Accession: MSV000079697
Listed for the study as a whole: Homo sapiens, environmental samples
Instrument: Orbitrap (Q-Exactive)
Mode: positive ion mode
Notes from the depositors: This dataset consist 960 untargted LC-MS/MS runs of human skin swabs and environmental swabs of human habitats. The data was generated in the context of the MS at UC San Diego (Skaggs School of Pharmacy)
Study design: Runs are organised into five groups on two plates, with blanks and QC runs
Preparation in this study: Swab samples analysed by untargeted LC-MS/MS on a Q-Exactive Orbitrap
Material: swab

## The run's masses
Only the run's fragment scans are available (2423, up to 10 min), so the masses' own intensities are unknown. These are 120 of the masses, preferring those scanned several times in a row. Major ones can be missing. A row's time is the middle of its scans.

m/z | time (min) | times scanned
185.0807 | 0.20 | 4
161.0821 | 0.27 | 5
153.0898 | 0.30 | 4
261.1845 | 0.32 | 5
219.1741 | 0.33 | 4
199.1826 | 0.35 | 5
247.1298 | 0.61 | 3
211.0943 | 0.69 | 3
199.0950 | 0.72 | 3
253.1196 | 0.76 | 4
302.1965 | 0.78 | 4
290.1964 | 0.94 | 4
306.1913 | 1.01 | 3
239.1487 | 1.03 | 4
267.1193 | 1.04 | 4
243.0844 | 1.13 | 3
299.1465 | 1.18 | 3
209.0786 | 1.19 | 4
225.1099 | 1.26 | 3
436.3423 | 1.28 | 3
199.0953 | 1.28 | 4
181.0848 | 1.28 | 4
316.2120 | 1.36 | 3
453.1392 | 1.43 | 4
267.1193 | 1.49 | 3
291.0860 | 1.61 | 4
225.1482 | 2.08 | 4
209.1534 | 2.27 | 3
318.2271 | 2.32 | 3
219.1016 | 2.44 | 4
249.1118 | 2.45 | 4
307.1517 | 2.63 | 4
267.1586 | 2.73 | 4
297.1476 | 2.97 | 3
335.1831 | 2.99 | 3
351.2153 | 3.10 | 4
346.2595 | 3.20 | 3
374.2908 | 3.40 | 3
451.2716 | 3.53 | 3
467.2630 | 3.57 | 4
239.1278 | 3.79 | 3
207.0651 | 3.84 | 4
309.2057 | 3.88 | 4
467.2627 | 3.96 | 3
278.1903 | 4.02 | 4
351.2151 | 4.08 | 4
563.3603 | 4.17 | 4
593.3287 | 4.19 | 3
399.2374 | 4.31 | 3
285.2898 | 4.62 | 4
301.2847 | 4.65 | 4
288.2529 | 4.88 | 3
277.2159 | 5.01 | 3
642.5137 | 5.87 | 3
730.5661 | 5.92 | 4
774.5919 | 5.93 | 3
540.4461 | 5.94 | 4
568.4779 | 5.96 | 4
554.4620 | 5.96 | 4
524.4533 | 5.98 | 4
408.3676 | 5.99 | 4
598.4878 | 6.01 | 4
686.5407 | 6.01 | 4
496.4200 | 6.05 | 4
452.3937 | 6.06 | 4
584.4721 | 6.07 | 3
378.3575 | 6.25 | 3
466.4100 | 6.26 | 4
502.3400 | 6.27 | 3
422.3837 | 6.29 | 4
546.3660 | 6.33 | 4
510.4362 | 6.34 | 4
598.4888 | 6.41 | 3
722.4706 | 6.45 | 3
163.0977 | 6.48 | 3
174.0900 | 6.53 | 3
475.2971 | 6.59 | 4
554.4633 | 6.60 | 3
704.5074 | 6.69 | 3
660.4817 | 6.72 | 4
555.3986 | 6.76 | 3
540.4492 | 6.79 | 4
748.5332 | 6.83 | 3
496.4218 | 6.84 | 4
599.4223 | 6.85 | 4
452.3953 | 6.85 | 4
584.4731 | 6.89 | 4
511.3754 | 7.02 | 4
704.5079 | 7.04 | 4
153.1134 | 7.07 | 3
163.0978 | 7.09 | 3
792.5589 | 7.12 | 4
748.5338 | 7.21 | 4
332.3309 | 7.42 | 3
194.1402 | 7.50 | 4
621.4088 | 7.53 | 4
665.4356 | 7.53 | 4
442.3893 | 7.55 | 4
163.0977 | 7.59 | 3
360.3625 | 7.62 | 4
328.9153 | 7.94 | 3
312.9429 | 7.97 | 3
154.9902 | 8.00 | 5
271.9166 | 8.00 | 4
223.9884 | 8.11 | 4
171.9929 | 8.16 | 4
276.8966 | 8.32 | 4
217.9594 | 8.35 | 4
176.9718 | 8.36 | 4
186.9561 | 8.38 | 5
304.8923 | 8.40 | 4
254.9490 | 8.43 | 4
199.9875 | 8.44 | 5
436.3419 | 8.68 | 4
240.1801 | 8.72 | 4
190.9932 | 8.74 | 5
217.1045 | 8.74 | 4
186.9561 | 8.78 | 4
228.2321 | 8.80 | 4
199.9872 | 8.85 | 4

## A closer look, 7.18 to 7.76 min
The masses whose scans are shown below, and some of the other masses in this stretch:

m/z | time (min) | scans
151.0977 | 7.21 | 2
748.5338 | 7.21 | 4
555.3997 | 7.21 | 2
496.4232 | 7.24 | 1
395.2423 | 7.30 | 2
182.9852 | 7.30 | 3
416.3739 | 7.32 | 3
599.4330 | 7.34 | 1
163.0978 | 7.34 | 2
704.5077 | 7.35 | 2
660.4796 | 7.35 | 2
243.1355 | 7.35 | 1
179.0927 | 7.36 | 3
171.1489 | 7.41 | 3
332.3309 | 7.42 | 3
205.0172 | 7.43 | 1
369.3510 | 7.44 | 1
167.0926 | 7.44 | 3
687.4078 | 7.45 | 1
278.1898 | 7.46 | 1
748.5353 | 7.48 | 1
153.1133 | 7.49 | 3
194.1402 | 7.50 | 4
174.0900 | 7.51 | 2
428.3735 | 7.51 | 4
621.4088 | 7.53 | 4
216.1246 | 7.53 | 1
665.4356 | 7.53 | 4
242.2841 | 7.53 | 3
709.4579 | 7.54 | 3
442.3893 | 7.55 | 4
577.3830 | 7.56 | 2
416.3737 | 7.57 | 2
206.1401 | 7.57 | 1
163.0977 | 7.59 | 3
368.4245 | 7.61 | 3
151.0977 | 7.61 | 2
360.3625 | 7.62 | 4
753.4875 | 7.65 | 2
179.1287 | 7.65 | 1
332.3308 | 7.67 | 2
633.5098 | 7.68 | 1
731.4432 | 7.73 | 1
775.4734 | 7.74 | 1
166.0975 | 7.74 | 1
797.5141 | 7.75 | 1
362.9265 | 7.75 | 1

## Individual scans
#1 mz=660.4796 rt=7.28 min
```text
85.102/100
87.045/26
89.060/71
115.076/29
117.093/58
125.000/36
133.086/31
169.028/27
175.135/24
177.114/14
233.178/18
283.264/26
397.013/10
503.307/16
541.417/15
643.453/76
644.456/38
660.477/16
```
Ion formula C32H71NO10P+; adduct and structure open. Estimated probability 0.93.

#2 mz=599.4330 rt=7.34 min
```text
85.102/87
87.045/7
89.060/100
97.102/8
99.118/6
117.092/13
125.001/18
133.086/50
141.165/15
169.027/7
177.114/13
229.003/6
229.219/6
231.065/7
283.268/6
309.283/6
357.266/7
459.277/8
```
Small ions: 117.092 C6H13O2+, 89.060 C4H9O2+, 85.102 C6H13+. Possible markers: 89.060 (polyethylene glycol unit).

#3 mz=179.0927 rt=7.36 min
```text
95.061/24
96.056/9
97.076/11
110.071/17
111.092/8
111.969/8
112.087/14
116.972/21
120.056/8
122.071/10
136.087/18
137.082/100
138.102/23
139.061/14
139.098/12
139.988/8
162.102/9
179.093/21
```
Mass differences fit C2H2O to 137.082, HNCO to 136.087. Likely formula C8H10N4O ([M+H]+, ion C8H11N4O+). Estimated probability 0.83.

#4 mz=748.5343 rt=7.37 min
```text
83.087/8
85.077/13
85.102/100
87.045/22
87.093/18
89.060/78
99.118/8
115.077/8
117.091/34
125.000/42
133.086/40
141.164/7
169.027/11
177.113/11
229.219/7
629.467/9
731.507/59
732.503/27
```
Mass differences fit NH3 to 731.507. Tentative composition C36H79NO12P+. Estimated probability 0.54.

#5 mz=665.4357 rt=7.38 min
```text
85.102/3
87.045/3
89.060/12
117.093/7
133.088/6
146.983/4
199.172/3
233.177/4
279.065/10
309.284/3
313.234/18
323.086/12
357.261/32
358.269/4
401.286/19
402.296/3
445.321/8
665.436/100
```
Likely formula C32H67O10P ([M+Na]+, ion C32H67NaO10P+). Another ion of the same compound would help confirm this. Estimated probability 0.86.

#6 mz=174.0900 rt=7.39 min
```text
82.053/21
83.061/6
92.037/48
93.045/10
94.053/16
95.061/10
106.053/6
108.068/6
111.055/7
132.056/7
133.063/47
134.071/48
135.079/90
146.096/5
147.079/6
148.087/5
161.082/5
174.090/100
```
Small ions: 146.096 C10H12N+.

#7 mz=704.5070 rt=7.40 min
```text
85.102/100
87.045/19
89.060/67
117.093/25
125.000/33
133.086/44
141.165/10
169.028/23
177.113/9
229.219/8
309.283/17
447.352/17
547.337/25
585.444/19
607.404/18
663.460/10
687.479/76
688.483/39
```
Mass differences fit NH3 to 687.479. Small ions: 89.060 C4H9O2+, 85.102 C6H13+. Possible markers: 89.060 (polyethylene glycol unit).

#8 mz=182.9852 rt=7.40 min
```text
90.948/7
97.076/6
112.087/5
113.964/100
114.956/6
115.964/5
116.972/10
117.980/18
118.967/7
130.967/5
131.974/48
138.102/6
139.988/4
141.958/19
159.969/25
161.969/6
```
Reads as inorganic or metal-containing ion. Estimated probability 0.80.

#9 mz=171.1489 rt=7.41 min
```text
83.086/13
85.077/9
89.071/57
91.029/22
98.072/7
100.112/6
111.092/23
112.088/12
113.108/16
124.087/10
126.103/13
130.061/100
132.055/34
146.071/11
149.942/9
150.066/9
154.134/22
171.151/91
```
Small ions: 113.108 C6H13N2+, 111.092 C6H11N2+, 89.071 C3H9N2O+, 85.077 C4H9N2+, 83.086 C6H11+.

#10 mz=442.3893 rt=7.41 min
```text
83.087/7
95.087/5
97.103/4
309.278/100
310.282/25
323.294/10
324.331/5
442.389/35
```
Formula candidates: C26H52NO4+, score 0.71. If right, neutral C26H51NO4, [M+H]+.

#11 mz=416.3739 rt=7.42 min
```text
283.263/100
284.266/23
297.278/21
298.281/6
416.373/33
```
Tentative composition C24H50NO4+. Estimated probability 0.71.

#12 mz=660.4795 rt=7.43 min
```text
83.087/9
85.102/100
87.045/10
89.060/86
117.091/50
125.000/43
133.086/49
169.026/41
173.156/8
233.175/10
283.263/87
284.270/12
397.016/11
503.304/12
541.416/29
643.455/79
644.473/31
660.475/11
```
Mass differences fit NH3 to 643.455. Likely formula C32H67O10P ([M+NH4]+, ion C32H71NO10P+). Estimated probability 0.87.
Chance of each structure for C32H67O10P [M+NH4]+: bis[2-[2-(2-decoxyethoxy)ethoxy]ethyl] hydrogen phosphate, CCCCCCCCCCOCCOCCOCCOP(=O)(O)OCCOCCOCCOCCCCCCCCCC (38%); none of these (62%)

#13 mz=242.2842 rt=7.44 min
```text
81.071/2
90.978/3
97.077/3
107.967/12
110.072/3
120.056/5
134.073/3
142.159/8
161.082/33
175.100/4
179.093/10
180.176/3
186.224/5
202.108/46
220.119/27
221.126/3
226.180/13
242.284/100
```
Tentative composition C16H36N+. Much of the strong signal is not assigned to this ion.

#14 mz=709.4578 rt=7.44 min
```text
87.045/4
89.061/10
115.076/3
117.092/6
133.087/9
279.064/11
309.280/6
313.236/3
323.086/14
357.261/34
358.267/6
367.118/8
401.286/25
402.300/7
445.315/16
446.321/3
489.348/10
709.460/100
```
Small ions: 117.092 C6H13O2+, 115.076 C6H11O2+, 87.045 C4H7O2+.

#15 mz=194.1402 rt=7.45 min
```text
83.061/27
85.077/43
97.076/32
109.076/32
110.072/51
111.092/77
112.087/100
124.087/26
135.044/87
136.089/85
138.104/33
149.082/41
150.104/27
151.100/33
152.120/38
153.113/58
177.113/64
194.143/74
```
Mass differences fit NH3 to 177.113, C2H7N to 149.082. Ion formula C9H16N5+; adduct and structure open.

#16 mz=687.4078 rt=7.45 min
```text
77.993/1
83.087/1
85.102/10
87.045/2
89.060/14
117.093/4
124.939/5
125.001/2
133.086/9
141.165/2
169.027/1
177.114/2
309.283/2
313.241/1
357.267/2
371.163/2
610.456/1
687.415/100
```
Small ions: 89.060 C4H9O2+, 85.102 C6H13+. Possible markers: 89.060 (polyethylene glycol unit).

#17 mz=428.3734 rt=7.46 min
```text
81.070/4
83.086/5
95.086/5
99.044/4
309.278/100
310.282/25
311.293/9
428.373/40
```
Ion formula C25H50NO4+; adduct and structure open. Estimated probability 1.00.

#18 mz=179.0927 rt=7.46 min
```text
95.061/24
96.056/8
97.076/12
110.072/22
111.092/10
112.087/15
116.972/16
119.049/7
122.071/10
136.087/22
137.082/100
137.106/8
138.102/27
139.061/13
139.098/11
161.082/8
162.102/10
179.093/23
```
Mass differences fit C2H2O to 137.082, HNCO to 136.087. Likely formula C8H10N4O ([M+H]+, ion C8H11N4O+). Estimated probability 0.83.

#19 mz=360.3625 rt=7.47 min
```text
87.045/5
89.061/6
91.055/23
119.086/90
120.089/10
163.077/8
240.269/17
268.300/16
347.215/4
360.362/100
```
[M]+ of C25H46N: Cetalkonium, CCCCCCCCCCCCCCCC[N+](C)(C)Cc1ccccc1, or an isomer much like it. Estimated probability 0.90. Class: Benzene and substituted derivatives. This scan alone may not settle the call.

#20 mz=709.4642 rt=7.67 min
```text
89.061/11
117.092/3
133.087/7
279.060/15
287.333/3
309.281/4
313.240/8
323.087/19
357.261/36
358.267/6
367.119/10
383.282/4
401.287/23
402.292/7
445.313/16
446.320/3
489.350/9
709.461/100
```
No annotation.

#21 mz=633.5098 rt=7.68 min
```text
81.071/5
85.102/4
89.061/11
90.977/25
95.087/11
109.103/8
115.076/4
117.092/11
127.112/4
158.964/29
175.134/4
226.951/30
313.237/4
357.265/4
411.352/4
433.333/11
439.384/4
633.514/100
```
Small ions: 127.112 C8H15O+, 85.102 C6H13+, 81.071 C6H9+.

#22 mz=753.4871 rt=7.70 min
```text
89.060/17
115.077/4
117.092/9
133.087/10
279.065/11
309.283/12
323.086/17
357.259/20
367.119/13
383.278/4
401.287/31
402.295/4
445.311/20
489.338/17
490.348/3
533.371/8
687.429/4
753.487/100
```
Tentative composition C36H75NaO12P+. Another ion of the same compound would help confirm this.

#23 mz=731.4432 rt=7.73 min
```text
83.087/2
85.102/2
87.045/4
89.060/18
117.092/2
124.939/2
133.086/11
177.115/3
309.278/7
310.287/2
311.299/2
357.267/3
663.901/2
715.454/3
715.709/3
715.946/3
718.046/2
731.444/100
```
Tentative composition C34H67O16+. Estimated probability 0.75.

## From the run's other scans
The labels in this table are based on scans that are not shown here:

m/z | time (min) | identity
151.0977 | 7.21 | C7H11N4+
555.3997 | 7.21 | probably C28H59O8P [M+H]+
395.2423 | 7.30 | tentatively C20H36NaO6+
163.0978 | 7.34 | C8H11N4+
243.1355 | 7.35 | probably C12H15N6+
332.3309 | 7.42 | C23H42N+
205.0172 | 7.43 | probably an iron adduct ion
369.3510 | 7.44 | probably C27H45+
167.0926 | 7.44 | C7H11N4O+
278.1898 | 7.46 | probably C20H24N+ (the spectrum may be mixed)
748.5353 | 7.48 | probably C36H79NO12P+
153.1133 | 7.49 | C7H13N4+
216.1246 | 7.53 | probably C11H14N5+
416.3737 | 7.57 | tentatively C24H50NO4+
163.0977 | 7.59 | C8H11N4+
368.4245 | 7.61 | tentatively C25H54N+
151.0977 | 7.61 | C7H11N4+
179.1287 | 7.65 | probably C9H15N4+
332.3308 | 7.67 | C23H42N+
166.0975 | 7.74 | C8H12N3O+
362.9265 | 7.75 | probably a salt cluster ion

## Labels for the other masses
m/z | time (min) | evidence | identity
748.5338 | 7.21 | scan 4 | tentatively C36H79NO12P+
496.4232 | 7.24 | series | likely an ethoxylated polymer, one of a series with steps of C2H4O
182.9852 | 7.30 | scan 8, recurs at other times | probably an inorganic or metal-containing ion (perhaps background, or a peak's tail)
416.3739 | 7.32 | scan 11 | tentatively C24H50NO4+
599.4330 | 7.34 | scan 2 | no label
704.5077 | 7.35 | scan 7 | no label
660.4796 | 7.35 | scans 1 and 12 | probably C32H67O10P [M+NH4]+
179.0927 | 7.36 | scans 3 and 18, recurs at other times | probably C8H10N4O [M+H]+ (perhaps background, or a peak's tail)
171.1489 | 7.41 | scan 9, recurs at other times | no label (perhaps background, or a peak's tail)
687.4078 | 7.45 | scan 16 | no label
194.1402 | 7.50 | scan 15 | probably C9H16N5+
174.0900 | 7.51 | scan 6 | no label
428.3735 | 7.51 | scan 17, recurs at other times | C25H50NO4+ (perhaps background, or a peak's tail)
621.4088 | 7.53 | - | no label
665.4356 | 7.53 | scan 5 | probably C32H67O10P [M+Na]+
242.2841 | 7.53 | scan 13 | tentatively C16H36N+ (the spectrum may be mixed)
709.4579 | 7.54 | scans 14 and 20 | no label
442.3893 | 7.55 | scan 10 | no label
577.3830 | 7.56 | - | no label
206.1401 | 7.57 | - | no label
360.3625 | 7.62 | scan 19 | likely Cetalkonium or an isomer, C25H46N [M]+, usually a lab contaminant
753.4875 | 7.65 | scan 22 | tentatively C36H75NaO12P+
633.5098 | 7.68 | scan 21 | no label
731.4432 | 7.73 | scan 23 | tentatively C34H67O16+
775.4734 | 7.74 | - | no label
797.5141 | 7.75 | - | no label